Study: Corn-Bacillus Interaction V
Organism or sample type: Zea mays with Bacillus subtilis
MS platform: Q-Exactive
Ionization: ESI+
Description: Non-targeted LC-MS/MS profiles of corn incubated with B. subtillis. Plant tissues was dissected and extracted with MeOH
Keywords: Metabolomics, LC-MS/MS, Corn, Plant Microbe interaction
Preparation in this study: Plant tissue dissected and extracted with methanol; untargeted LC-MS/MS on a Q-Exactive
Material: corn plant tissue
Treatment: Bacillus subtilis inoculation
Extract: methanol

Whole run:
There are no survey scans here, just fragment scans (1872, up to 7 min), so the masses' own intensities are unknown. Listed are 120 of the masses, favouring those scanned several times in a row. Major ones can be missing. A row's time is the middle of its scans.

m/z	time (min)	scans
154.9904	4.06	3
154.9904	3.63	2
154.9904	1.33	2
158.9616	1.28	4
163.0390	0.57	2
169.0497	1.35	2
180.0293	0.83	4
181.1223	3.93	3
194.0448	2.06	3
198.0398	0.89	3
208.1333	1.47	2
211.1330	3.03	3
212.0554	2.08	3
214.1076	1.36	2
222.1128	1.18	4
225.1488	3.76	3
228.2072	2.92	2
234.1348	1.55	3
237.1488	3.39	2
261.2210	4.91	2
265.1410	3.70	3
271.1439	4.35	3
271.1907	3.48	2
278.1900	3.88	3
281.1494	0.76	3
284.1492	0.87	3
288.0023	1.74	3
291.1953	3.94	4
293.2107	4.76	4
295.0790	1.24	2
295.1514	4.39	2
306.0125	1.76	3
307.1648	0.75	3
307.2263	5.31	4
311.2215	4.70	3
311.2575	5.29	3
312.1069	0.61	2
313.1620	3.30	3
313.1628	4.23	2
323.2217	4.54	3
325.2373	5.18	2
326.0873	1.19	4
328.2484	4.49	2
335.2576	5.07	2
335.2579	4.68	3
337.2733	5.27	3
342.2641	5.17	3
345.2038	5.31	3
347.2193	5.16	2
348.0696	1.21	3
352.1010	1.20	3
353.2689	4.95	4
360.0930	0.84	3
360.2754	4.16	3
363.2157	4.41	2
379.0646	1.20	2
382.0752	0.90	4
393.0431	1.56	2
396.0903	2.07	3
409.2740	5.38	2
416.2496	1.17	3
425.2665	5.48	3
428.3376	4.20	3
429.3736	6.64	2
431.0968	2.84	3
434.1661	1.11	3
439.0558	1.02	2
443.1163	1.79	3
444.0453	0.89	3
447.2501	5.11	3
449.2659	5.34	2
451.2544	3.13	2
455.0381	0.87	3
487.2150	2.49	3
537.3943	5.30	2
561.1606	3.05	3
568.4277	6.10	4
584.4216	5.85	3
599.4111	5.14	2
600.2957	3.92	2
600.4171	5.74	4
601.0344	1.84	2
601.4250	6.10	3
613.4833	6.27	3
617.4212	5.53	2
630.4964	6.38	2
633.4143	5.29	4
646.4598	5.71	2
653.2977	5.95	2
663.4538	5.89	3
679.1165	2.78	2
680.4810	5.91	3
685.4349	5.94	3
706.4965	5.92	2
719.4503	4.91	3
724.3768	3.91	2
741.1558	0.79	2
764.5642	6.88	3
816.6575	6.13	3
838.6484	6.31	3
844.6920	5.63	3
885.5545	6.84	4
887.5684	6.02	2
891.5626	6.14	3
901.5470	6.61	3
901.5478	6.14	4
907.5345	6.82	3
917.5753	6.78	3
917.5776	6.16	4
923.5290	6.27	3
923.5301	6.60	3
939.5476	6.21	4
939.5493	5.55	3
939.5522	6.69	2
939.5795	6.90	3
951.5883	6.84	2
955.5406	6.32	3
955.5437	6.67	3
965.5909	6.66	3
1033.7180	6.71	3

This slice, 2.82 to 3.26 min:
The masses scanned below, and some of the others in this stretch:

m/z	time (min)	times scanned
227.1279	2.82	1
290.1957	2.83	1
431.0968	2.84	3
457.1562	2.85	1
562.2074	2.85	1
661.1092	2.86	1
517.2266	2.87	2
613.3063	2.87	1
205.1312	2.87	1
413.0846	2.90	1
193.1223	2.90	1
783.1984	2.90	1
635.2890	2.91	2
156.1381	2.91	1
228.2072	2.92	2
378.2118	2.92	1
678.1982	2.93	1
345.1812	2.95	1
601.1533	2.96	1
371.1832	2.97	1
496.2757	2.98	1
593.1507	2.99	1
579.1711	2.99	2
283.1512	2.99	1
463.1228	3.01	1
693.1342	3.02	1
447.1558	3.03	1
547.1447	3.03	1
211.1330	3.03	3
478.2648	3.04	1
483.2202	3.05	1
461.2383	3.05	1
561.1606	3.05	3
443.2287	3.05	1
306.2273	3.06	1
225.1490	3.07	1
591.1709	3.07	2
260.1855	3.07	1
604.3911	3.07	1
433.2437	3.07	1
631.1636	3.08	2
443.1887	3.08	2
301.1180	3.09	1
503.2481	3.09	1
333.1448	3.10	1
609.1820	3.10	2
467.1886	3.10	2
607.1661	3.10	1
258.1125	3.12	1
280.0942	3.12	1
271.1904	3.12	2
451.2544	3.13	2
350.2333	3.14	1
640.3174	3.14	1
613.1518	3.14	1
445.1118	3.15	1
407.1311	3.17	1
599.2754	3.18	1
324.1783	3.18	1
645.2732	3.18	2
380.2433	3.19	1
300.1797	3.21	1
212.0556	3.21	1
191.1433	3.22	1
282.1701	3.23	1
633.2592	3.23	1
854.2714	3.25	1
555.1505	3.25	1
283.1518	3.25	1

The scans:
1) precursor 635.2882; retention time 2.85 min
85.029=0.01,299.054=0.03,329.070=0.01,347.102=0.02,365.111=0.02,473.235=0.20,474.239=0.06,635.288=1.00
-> Likely formula C27H48O15 ([M+Na]+, ion C27H48NaO15+). This ion alone may not settle the call.
Assigned peaks: m/z 85.029 C4H5O2+ | m/z 329.070 C8H18NaO12+ | m/z 473.235 C21H38NaO10+ | m/z 635.288 C27H48NaO15+ (precursor)

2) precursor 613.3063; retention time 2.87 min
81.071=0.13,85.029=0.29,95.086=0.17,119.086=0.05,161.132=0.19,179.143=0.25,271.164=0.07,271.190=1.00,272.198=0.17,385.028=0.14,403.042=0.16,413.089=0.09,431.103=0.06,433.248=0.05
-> Appears at about the same time as scan 1, and the two masses fit one molecule, C27H48O15, as [M+Na]+ there and [M+H]+ here. That would make the ion C27H49O15+.
Assigned peaks: m/z 81.071 C6H9+ | m/z 85.029 C4H5O2+ | m/z 95.086 C7H11+ | m/z 119.086 C9H11+ | m/z 161.132 C12H17+ | m/z 179.143 C12H19O+ | m/z 271.190 C15H27O4+ | m/z 431.103 C14H23O15+

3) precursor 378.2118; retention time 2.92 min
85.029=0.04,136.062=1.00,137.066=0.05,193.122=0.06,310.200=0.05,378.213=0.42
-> Tentative composition C18H28N5O4+.
Assigned peaks: m/z 85.029 C4H5O2+ | m/z 136.062 C5H6N5+ | m/z 193.122 C12H17O2+ | m/z 378.213 C18H28N5O4+ (precursor)
Candidates for C18H27N5O4 [M+H]+, with the chance of each: COC(=O)CCCCCCCC1OC(n2cnc3c(N)ncnc32)CC1O (in silico), p=0.13 | none of these, p=0.87

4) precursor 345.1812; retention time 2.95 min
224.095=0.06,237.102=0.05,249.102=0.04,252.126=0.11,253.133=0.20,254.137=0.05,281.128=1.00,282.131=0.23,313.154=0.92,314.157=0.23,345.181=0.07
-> Likely formula C19H24N2O4 ([M+H]+, ion C19H25N2O4+).
Assigned peaks: m/z 249.102 C16H13N2O+ | m/z 252.126 C16H16N2O+• | m/z 253.133 C16H17N2O+ loss of C3H8O3 | m/z 281.128 C17H17N2O2+ | m/z 313.154 C18H21N2O3+ loss of CH4O | m/z 345.181 C19H25N2O4+ (precursor)

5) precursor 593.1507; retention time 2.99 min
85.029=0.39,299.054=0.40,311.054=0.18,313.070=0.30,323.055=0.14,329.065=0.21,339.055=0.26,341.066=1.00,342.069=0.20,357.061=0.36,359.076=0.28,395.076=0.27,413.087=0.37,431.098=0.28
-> Likely formula C27H28O15 ([M+H]+, ion C27H29O15+).
Assigned peaks: m/z 85.029 C4H5O2+ | m/z 299.054 C16H11O6+ | m/z 311.054 C17H11O6+ | m/z 313.070 C17H13O6+ | m/z 323.055 C18H11O6+ | m/z 329.065 C17H13O7+ | m/z 339.055 C11H15O12+ | m/z 341.066 C18H13O7+ | m/z 357.061 C18H13O8+ | m/z 359.076 C18H15O8+ | m/z 395.076 C21H15O8+ | m/z 413.087 C21H17O9+ | m/z 431.098 C21H19O10+

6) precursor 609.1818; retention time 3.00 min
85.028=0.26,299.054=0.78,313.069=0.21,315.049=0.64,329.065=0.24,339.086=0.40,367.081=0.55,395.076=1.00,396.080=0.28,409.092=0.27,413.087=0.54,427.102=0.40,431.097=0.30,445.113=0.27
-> Tentative: Diosmin (C28H32O15, [M+H]+), COc1ccc(-c2cc(=O)c3c(O)cc(OC4OC(COC5OC(C)C(O)C(O)C5O)C(O)C(O)C4O)cc3o2)cc1O, or a close isomer.
Assigned peaks: m/z 329.065 C17H13O7+ | m/z 339.086 C19H15O6+ | m/z 367.081 C20H15O7+ | m/z 413.087 C21H17O9+ | m/z 431.097 C21H19O10+ | m/z 445.113 C22H21O10+

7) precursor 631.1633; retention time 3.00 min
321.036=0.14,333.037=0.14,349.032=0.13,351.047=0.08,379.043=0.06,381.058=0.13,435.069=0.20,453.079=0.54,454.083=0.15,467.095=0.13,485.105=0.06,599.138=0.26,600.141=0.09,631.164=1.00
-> Elutes with scan 6, and the two masses fit one molecule, C28H32O15, as [M+H]+ there and [M+Na]+ here. Without that clue: Tentatively COc1cc2oc(-c3ccc(O)c(O)c3)cc(=O)c2c(O)c1C1OC(CO)C(O)C(O)C1OC1OC(C)C(O)C(O)C1O or a related isomer (C28H32O15, [M+Na]+).
Assigned peaks: m/z 321.036 C16H10NaO6+ | m/z 333.037 C17H10NaO6+ | m/z 349.032 C17H10NaO7+ | m/z 351.047 C17H12NaO7+ | m/z 379.043 C18H12NaO8+ | m/z 435.069 C21H16NaO9+ | m/z 453.079 C21H18NaO10+ | m/z 467.095 C22H20NaO10+ | m/z 485.105 C22H22NaO11+ | m/z 599.138 C27H28NaO14+ loss of CH4O | m/z 631.164 C28H32NaO15+ (precursor)

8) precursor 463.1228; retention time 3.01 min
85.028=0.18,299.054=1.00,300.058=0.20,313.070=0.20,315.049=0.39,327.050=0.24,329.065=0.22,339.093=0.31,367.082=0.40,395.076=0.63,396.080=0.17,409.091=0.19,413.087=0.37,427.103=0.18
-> Ion formula C22H23O11+; adduct and structure open.
Assigned peaks: m/z 85.028 C4H5O2+ | m/z 299.054 C16H11O6+ | m/z 313.070 C17H13O6+ | m/z 315.049 C16H11O7+ | m/z 327.050 C17H11O7+ | m/z 329.065 C17H13O7+ | m/z 367.082 C20H15O7+ | m/z 395.076 C21H15O8+ | m/z 409.091 C22H17O8+ loss of 3 H2O | m/z 413.087 C21H17O9+ | m/z 427.103 C22H19O9+ loss of 2 H2O

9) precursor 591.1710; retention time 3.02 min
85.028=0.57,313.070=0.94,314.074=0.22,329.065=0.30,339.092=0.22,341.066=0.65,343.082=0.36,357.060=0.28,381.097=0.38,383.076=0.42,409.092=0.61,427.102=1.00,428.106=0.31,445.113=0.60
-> Comes out with scan 6, and the two masses fit one molecule, C28H32O15, as [M+H]+ there and [M+H-H2O]+ here. That would make the ion C28H31O14+.
Assigned peaks: m/z 85.028 C4H5O2+ | m/z 313.070 C17H13O6+ | m/z 329.065 C17H13O7+ | m/z 339.092 C12H19O11+ | m/z 341.066 C18H13O7+ | m/z 343.082 C18H15O7+ | m/z 381.097 C21H17O7+ | m/z 383.076 C20H15O8+ | m/z 409.092 C22H17O8+ | m/z 427.102 C22H19O9+ | m/z 445.113 C22H21O10+

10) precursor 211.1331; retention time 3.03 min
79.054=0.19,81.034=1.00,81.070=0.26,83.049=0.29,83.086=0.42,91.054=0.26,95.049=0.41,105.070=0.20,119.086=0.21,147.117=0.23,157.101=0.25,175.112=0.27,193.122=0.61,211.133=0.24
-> Ion formula C12H19O3+; adduct and structure open.
Assigned peaks: m/z 79.054 C6H7+ | m/z 81.034 C5H5O+ | m/z 81.070 C6H9+ | m/z 83.049 C5H7O+ | m/z 83.086 C6H11+ | m/z 91.054 C7H7+ | m/z 95.049 C6H7O+ | m/z 105.070 C8H9+ | m/z 119.086 C9H11+ loss of C3H8O3 | m/z 147.117 C11H15+ loss of CH2O2 + H2O | m/z 157.101 C12H13+ loss of 3 H2O | m/z 175.112 C12H15O+ loss of 2 H2O | m/z 193.122 C12H17O2+ loss of H2O | m/z 211.133 C12H19O3+ (precursor)

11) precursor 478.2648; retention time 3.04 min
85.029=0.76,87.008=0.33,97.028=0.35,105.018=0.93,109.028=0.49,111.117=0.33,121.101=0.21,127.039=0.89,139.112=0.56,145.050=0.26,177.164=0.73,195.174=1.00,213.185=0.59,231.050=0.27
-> Likely formula C22H36O10 ([M+NH4]+, ion C22H40NO10+).
Assigned peaks: m/z 85.029 C4H5O2+ | m/z 87.008 C3H3O3+ | m/z 97.028 C5H5O2+ | m/z 105.018 C3H5O4+ | m/z 109.028 C6H5O2+ | m/z 111.117 C8H15+ | m/z 121.101 C9H13+ | m/z 127.039 C6H7O3+ | m/z 139.112 C9H15O+ | m/z 145.050 C6H9O4+ | m/z 177.164 C13H21+ | m/z 195.174 C13H23O+ | m/z 213.185 C13H25O2+ | m/z 231.050 C9H11O7+

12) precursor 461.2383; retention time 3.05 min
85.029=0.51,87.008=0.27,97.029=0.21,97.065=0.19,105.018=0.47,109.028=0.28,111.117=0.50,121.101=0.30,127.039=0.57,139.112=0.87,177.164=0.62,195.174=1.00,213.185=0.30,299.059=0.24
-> Appears at about the same time as scan 11, and the two masses fit one molecule, C22H36O10, as [M+NH4]+ there and [M+H]+ here. The ion is then C22H37O10+.
Assigned peaks: m/z 85.029 C4H5O2+ | m/z 87.008 C3H3O3+ | m/z 97.065 C6H9O+ | m/z 105.018 C3H5O4+ | m/z 109.028 C6H5O2+ | m/z 111.117 C8H15+ | m/z 121.101 C9H13+ | m/z 127.039 C6H7O3+ | m/z 139.112 C9H15O+ | m/z 177.164 C13H21+ | m/z 195.174 C13H23O+ | m/z 213.185 C13H25O2+
Candidates for C22H36O10 [M+H]+, with the chance of each: CC(CCC1C(C)CC(=O)CC1(C)C)OC1OC(COC(=O)CC(=O)O)C(O)C(O)C1O (in silico), p=0.10 | none of these, p=0.90

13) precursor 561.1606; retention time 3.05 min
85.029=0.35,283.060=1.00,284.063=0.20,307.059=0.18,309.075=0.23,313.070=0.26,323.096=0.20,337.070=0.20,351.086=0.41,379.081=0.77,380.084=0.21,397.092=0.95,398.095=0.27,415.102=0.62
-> cassiaoccidentalin A, CC1OC(c2c(O)cc3oc(-c4ccc(O)cc4)cc(=O)c3c2O)C(OC2OC(C)C(O)C(O)C2O)C(=O)C1O or a close isomer (C27H28O13, [M+H]+).
Assigned peaks: m/z 85.029 C4H5O2+ | m/z 283.060 C16H11O5+ | m/z 307.059 C18H11O5+ | m/z 309.075 C18H13O5+ | m/z 313.070 C17H13O6+ | m/z 323.096 C12H19O10+ | m/z 337.070 C19H13O6+ | m/z 351.086 C20H15O6+ | m/z 379.081 C21H15O7+ | m/z 397.092 C21H17O8+ | m/z 415.102 C21H19O9+
Candidates for C27H28O13 [M+H]+, with the chance of each: cassiaoccidentalin A, CC1OC(c2c(O)cc3oc(-c4ccc(O)cc4)cc(=O)c3c2O)C(OC2OC(C)C(O)C(O)C2O)C(=O)C1O, p=0.17 | CC1OC(c2c(O)cc(O)c3c(=O)cc(-c4ccc(O)cc4)oc23)C(OC2OC(C)C(O)C(O)C2O)C(=O)C1O, p=0.04 | none of these, p=0.79

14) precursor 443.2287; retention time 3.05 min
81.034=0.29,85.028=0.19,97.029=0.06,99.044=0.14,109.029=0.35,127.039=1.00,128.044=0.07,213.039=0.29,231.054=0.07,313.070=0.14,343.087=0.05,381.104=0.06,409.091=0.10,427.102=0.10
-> Elutes with scan 11, and together they fit one molecule, C22H36O10, as [M+NH4]+ there and [M+H-H2O]+ here. The ion is then C22H35O9+.
Assigned peaks: m/z 81.034 C5H5O+ | m/z 85.028 C4H5O2+ | m/z 97.029 C5H5O2+ | m/z 99.044 C5H7O2+ | m/z 109.029 C6H5O2+ | m/z 127.039 C6H7O3+ | m/z 213.039 C9H9O6+

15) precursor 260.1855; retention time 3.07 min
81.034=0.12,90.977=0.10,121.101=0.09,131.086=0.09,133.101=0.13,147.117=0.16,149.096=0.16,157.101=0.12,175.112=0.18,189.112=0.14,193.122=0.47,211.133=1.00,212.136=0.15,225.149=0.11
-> Likely formula C13H22O4 ([M+NH4]+, ion C13H26NO4+).
Assigned peaks: m/z 81.034 C5H5O+ | m/z 121.101 C9H13+ | m/z 131.086 C10H11+ | m/z 133.101 C10H13+ | m/z 147.117 C11H15+ | m/z 149.096 C10H13O+ | m/z 157.101 C12H13+ | m/z 175.112 C12H15O+ | m/z 189.112 C9H17O4+ loss of C4H9N | m/z 193.122 C12H17O2+ | m/z 211.133 C12H19O3+ | m/z 225.149 C13H21O3+ loss of H2O + NH3

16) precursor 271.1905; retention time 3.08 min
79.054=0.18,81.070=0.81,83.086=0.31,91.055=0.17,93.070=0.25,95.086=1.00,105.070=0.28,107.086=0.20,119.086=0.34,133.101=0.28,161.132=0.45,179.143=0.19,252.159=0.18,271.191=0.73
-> Ion formula C15H27O4+; adduct and structure open.
Assigned peaks: m/z 79.054 C6H7+ | m/z 81.070 C6H9+ | m/z 83.086 C6H11+ | m/z 91.055 C7H7+ | m/z 93.070 C7H9+ | m/z 95.086 C7H11+ | m/z 105.070 C8H9+ | m/z 107.086 C8H11+ | m/z 119.086 C9H11+ | m/z 133.101 C10H13+ | m/z 161.132 C12H17+ | m/z 179.143 C12H19O+ loss of C3H8O3 | m/z 271.191 C15H27O4+ (precursor)

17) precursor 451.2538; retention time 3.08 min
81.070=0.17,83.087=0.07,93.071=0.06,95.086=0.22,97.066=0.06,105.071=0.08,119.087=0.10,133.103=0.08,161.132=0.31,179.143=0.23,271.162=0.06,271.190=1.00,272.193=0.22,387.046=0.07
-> Neutral losses: C6H12O6 to 271.190. By mass alone: 161.132 C12H17+, 95.086 C7H11+, 81.070 C6H9+.

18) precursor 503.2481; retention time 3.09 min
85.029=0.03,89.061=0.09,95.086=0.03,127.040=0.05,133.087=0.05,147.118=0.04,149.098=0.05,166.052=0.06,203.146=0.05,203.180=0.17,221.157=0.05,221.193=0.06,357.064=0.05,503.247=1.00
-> By mass alone: 95.086 C7H11+, 85.029 C4H5O2+.

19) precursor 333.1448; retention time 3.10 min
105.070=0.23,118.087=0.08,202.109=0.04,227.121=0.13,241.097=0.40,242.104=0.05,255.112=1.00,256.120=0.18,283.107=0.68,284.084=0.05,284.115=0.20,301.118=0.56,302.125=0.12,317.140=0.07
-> Likely formula C17H20N2O5 ([M+H]+, ion C17H21N2O5+).
Assigned peaks: m/z 105.070 C8H9+ | m/z 118.087 C5H12NO2+ | m/z 241.097 C14H13N2O2+ loss of C3H8O3 | m/z 255.112 C15H15N2O2+ loss of C2H6O3 | m/z 256.120 C15H16N2O2+• | m/z 283.107 C16H15N2O3+ | m/z 284.115 C16H16N2O3+• | m/z 301.118 C16H17N2O4+ loss of CH4O | m/z 302.125 C16H18N2O4+•

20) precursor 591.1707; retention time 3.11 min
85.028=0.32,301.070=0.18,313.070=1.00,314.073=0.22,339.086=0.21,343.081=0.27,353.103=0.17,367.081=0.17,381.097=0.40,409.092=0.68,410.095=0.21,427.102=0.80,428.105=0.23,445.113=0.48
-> Elutes with scan 6, and together they fit one molecule, C28H32O15, as [M+H]+ there and [M+H-H2O]+ here. The ion is then C28H31O14+.
Assigned peaks: m/z 85.028 C4H5O2+ | m/z 301.070 C16H13O6+ | m/z 313.070 C17H13O6+ | m/z 339.086 C19H15O6+ | m/z 343.081 C18H15O7+ | m/z 353.103 C20H17O6+ | m/z 367.081 C20H15O7+ | m/z 381.097 C21H17O7+ | m/z 409.092 C22H17O8+ | m/z 427.102 C22H19O9+ | m/z 445.113 C22H21O10+
Candidates for C28H30O14 [M+H]+, with the chance of each: COc1cc(-c2cc(=O)c3c(O)c(C4OC(C)C(O)C(=O)C4OC4OC(C)C(O)C(O)C4O)c(O)cc3o2)ccc1O (in silico), p=0.13 | none of these, p=0.87

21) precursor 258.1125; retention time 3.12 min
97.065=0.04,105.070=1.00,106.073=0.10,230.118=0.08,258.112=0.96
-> Ion formula C15H16NO3+; adduct and structure open.
Assigned peaks: m/z 97.065 C6H9O+ | m/z 105.070 C8H9+ | m/z 230.118 C14H16NO2+ loss of CO | m/z 258.112 C15H16NO3+ (precursor)

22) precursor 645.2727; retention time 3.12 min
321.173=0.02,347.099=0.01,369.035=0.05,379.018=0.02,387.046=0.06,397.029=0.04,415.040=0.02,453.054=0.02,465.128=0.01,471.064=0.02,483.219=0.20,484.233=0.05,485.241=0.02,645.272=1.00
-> Ion formula C28H46NaO15+; adduct and structure open. This ion alone may not settle the call.

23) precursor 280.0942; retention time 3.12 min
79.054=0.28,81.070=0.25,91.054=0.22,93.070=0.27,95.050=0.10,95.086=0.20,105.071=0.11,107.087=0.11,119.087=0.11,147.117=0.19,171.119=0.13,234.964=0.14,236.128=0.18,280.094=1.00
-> Likely formula C15H15NO3 ([M+Na]+, ion C15H15NNaO3+). This ion alone may not settle the call.
Assigned peaks: m/z 79.054 C6H7+ | m/z 81.070 C6H9+ | m/z 91.054 C7H7+ | m/z 93.070 C7H9+ | m/z 95.050 C6H7O+ | m/z 95.086 C7H11+ | m/z 105.071 C8H9+ | m/z 119.087 C9H11+ | m/z 280.094 C15H15NNaO3+ (precursor)

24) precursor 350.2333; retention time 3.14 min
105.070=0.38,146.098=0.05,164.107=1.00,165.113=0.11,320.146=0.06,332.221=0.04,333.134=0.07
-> Formula only (level 4): C20H31NO4, [M+H]+.
Assigned peaks: m/z 105.070 C8H9+ | m/z 164.107 C10H14NO+ | m/z 332.221 C20H30NO3+ loss of H2O

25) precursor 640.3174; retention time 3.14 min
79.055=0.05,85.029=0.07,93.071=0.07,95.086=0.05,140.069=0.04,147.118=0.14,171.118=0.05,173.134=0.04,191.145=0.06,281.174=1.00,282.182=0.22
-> Likely formula C28H46O15 ([M+NH4]+, ion C28H50NO15+).
Assigned peaks: m/z 79.055 C6H7+ | m/z 85.029 C4H5O2+ | m/z 93.071 C7H9+ | m/z 95.086 C7H11+ | m/z 171.118 C13H15+ | m/z 281.174 C16H25O4+ | m/z 282.182 C16H26O4+•

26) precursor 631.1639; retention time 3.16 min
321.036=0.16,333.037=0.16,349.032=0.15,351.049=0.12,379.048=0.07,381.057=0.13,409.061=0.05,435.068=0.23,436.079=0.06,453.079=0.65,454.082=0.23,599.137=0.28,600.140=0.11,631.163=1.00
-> Comes out with scan 6, and the two masses fit one molecule, C28H32O15, as [M+H]+ there and [M+Na]+ here. So this ion is probably C28H32NaO15+.
Assigned peaks: m/z 321.036 C16H10NaO6+ | m/z 333.037 C17H10NaO6+ | m/z 349.032 C17H10NaO7+ | m/z 379.048 C11H16NaO13+ | m/z 381.057 C18H14NaO8+ | m/z 435.068 C21H16NaO9+ | m/z 453.079 C21H18NaO10+ | m/z 599.137 C27H28NaO14+ loss of CH4O | m/z 631.163 C28H32NaO15+ (precursor)

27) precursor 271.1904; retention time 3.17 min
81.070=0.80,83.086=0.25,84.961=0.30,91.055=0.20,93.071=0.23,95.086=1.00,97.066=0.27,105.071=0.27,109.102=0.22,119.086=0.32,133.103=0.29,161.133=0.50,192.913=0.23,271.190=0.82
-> Ion formula C15H27O4+; adduct and structure open.
Assigned peaks: m/z 81.070 C6H9+ | m/z 83.086 C6H11+ | m/z 91.055 C7H7+ | m/z 93.071 C7H9+ | m/z 95.086 C7H11+ | m/z 97.066 C6H9O+ | m/z 119.086 C9H11+ | m/z 161.133 C12H17+ | m/z 271.190 C15H27O4+ (precursor)

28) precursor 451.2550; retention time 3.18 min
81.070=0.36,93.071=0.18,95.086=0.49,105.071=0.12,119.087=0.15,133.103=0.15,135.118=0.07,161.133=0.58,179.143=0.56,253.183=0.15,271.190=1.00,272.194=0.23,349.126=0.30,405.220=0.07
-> Likely formula C21H38O10 ([M+H]+, ion C21H39O10+).
Assigned peaks: m/z 81.070 C6H9+ | m/z 93.071 C7H9+ | m/z 95.086 C7H11+ | m/z 105.071 C8H9+ | m/z 161.133 C12H17+ | m/z 179.143 C12H19O+ | m/z 271.190 C15H27O4+

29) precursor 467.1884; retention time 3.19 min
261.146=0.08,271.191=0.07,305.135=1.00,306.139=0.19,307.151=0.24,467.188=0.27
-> Likely formula C21H32O10 ([M+Na]+, ion C21H32NaO10+).
Assigned peaks: m/z 261.146 C14H22NaO3+ | m/z 271.191 C15H27O4+ | m/z 305.135 C15H22NaO5+ | m/z 307.151 C15H24NaO5+ | m/z 467.188 C21H32NaO10+ (precursor)

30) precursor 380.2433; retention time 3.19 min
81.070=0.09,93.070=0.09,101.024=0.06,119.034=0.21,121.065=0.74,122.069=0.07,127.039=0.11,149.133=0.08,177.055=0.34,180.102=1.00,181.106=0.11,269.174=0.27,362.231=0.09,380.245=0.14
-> Tentative composition C21H34NO5+.
Assigned peaks: m/z 81.070 C6H9+ | m/z 93.070 C7H9+ | m/z 101.024 C4H5O3+ | m/z 119.034 C4H7O4+ | m/z 121.065 C8H9O+ | m/z 127.039 C6H7O3+ | m/z 149.133 C11H17+ | m/z 177.055 C10H9O3+ | m/z 180.102 C10H14NO2+ | m/z 269.174 C15H25O4+ | m/z 362.231 C21H32NO4+ loss of H2O | m/z 380.245 C21H34NO5+ (precursor)

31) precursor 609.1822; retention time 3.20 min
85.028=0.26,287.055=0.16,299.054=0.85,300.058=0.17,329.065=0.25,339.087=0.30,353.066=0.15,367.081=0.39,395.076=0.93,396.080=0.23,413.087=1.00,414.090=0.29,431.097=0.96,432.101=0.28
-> Likely formula C28H32O15 ([M+H]+, ion C28H33O15+).
Assigned peaks: m/z 85.028 C4H5O2+ | m/z 287.055 C15H11O6+ | m/z 299.054 C16H11O6+ | m/z 329.065 C17H13O7+ | m/z 339.087 C19H15O6+ | m/z 353.066 C19H13O7+ | m/z 367.081 C20H15O7+ | m/z 413.087 C21H17O9+ | m/z 431.097 C21H19O10+

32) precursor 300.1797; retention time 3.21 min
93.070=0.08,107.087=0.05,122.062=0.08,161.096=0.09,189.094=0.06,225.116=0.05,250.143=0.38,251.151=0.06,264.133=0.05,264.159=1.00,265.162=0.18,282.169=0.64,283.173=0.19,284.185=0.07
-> Tentative composition C15H26NO5+.
Assigned peaks: m/z 93.070 C7H9+ | m/z 161.096 C11H13O+ | m/z 250.143 C14H20NO3+ | m/z 264.159 C15H22NO3+ loss of 2 H2O | m/z 282.169 C15H24NO4+ loss of H2O

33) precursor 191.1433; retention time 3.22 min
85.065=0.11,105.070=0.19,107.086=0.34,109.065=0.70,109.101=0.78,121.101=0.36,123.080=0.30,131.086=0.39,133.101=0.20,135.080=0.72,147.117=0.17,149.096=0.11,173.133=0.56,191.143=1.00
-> Ion formula C13H19O+; adduct and structure open.
Assigned peaks: m/z 85.065 C5H9O+ | m/z 105.070 C8H9+ loss of C5H10O | m/z 107.086 C8H11+ loss of C5H8O | m/z 109.065 C7H9O+ loss of C6H10 | m/z 109.101 C8H13+ loss of C5H6O | m/z 121.101 C9H13+ loss of C4H6O | m/z 123.080 C8H11O+ loss of C5H8 | m/z 131.086 C10H11+ loss of C3H8O | m/z 133.101 C10H13+ loss of C3H6O | m/z 135.080 C9H11O+ loss of C4H8 | m/z 147.117 C11H15+ loss of C2H4O | m/z 149.096 C10H13O+ loss of C3H6 | m/z 173.133 C13H17+ loss of H2O | m/z 191.143 C13H19O+ (precursor)

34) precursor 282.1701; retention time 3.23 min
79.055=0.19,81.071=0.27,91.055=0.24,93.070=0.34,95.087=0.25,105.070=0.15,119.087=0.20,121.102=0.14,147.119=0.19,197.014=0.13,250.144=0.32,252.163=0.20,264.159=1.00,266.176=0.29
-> Ion formula C15H24NO4+; adduct and structure open.
Assigned peaks: m/z 79.055 C6H7+ | m/z 81.071 C6H9+ | m/z 91.055 C7H7+ | m/z 93.070 C7H9+ | m/z 95.087 C7H11+ | m/z 105.070 C8H9+ | m/z 121.102 C9H13+ | m/z 250.144 C14H20NO3+ loss of CH4O | m/z 264.159 C15H22NO3+ loss of H2O

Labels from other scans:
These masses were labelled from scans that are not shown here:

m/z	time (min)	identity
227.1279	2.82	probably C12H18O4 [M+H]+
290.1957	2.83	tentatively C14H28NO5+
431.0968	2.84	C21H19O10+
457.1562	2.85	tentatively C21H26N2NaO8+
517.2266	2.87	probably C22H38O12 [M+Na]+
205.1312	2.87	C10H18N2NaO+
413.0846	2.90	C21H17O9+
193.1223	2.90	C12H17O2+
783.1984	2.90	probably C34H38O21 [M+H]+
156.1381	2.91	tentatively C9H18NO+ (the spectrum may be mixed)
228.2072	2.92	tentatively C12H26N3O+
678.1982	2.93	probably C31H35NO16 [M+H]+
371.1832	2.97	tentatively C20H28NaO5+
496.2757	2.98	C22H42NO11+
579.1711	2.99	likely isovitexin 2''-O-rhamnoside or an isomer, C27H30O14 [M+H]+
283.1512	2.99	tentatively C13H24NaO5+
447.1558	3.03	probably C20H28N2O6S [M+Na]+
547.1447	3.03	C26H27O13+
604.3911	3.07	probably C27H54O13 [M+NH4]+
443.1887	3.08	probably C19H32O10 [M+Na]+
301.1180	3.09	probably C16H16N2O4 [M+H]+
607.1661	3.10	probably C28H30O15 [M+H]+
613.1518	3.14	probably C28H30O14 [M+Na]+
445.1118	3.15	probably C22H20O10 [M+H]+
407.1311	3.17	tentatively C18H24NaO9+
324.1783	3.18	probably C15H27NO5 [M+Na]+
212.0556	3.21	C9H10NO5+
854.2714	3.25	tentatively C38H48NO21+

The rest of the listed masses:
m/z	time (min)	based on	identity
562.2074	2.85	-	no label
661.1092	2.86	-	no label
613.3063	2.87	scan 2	probably C27H48O15 [M+H]+
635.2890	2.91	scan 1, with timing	probably [M+Na]+ of the molecule that gives 613.3063 (C27H48O15)
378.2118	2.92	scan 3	tentatively C18H28N5O4+
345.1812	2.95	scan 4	probably C19H24N2O4 [M+H]+
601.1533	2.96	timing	probably [M+Na]+ of the molecule that gives 579.1711 (likely isovitexin 2''-O-rhamnoside or an isomer)
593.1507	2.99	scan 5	probably C27H28O15 [M+H]+
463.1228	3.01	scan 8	C22H23O11+
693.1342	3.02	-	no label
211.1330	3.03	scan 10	C12H19O3+
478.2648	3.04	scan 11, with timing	probably [M+NH4]+ of the molecule that gives 461.2383 (C22H36O10)
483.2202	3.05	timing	probably [M+Na]+ of the molecule that gives 461.2383 (C22H36O10)
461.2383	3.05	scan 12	probably C22H36O10 [M+H]+
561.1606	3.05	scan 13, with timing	cassiaoccidentalin A or an isomer, C27H28O13 [M+H]+, though it may just be [M+H-H2O]+ of the molecule that gives 579.1711 (likely isovitexin 2''-O-rhamnoside or an isomer)
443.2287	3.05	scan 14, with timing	probably [M+H-H2O]+ of the molecule that gives 461.2383 (C22H36O10)
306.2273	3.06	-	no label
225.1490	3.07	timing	probably [M+H-H2O]+ of the molecule that gives 260.1855 (C13H22O4)
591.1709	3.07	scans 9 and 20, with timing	probably [M+H-H2O]+ of the molecule that gives 609.1820 (tentatively Diosmin or an isomer)
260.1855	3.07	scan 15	probably C13H22O4 [M+NH4]+
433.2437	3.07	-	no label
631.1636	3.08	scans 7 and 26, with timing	tentatively COc1cc2oc(-c3ccc(O)c(O)c3)cc(=O)c2c(O)c1C1OC(CO)C(O)C(O)C1OC1OC(C)C(O)C(O)C1O or an isomer, C28H32O15 [M+Na]+, though it may just be [M+Na]+ of the molecule that gives 609.1820 (tentatively Diosmin or an isomer)
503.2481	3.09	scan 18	no label
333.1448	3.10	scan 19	probably C17H20N2O5 [M+H]+
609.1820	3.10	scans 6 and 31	tentatively Diosmin or an isomer, C28H32O15 [M+H]+
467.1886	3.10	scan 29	probably C21H32O10 [M+Na]+
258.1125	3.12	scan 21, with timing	probably [M+H]+ of the molecule that gives 280.0942 (C15H15NO3)
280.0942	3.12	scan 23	probably C15H15NO3 [M+Na]+
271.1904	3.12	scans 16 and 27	C15H27O4+
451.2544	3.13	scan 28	probably C21H38O10 [M+H]+
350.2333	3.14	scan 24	probably C20H31NO4 [M+H]+
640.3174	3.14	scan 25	probably C28H46O15 [M+NH4]+
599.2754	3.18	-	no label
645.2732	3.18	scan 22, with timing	probably [M+Na]+ of the molecule that gives 640.3174 (C28H46O15)
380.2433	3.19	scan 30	tentatively C21H34NO5+
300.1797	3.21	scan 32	tentatively C15H26NO5+
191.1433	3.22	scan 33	C13H19O+
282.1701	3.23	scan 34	C15H24NO4+
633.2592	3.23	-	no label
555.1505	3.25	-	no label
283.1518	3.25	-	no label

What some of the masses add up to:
- At 2.87 min, 2 masses probably come from one molecule, C27H48O15: 613.3063 [M+H]+ and 635.2890 [M+Na]+.
- At 2.99 min, 2 masses probably come from one molecule, likely isovitexin 2''-O-rhamnoside or an isomer (C27H30O14): 579.1711 [M+H]+ and 601.1533 [M+Na]+.
- At 3.05 min, 4 masses probably come from one molecule, C22H36O10: 461.2383 [M+H]+, 483.2202 [M+Na]+, 478.2648 [M+NH4]+ and 443.2287 [M+H-H2O]+.
- At 3.07 min, 2 masses probably come from one molecule, C13H22O4: 260.1855 [M+NH4]+ and 225.1490 [M+H-H2O]+.
- At 3.10 min, 2 masses probably come from one molecule, tentatively Diosmin or an isomer (C28H32O15): 609.1820 [M+H]+ and 591.1709 [M+H-H2O]+.
- At 3.12 min, 2 masses probably come from one molecule, C15H15NO3: 280.0942 [M+Na]+ and 258.1125 [M+H]+.
- At 3.14 min, 2 masses probably come from one molecule, C28H46O15: 640.3174 [M+NH4]+ and 645.2732 [M+Na]+.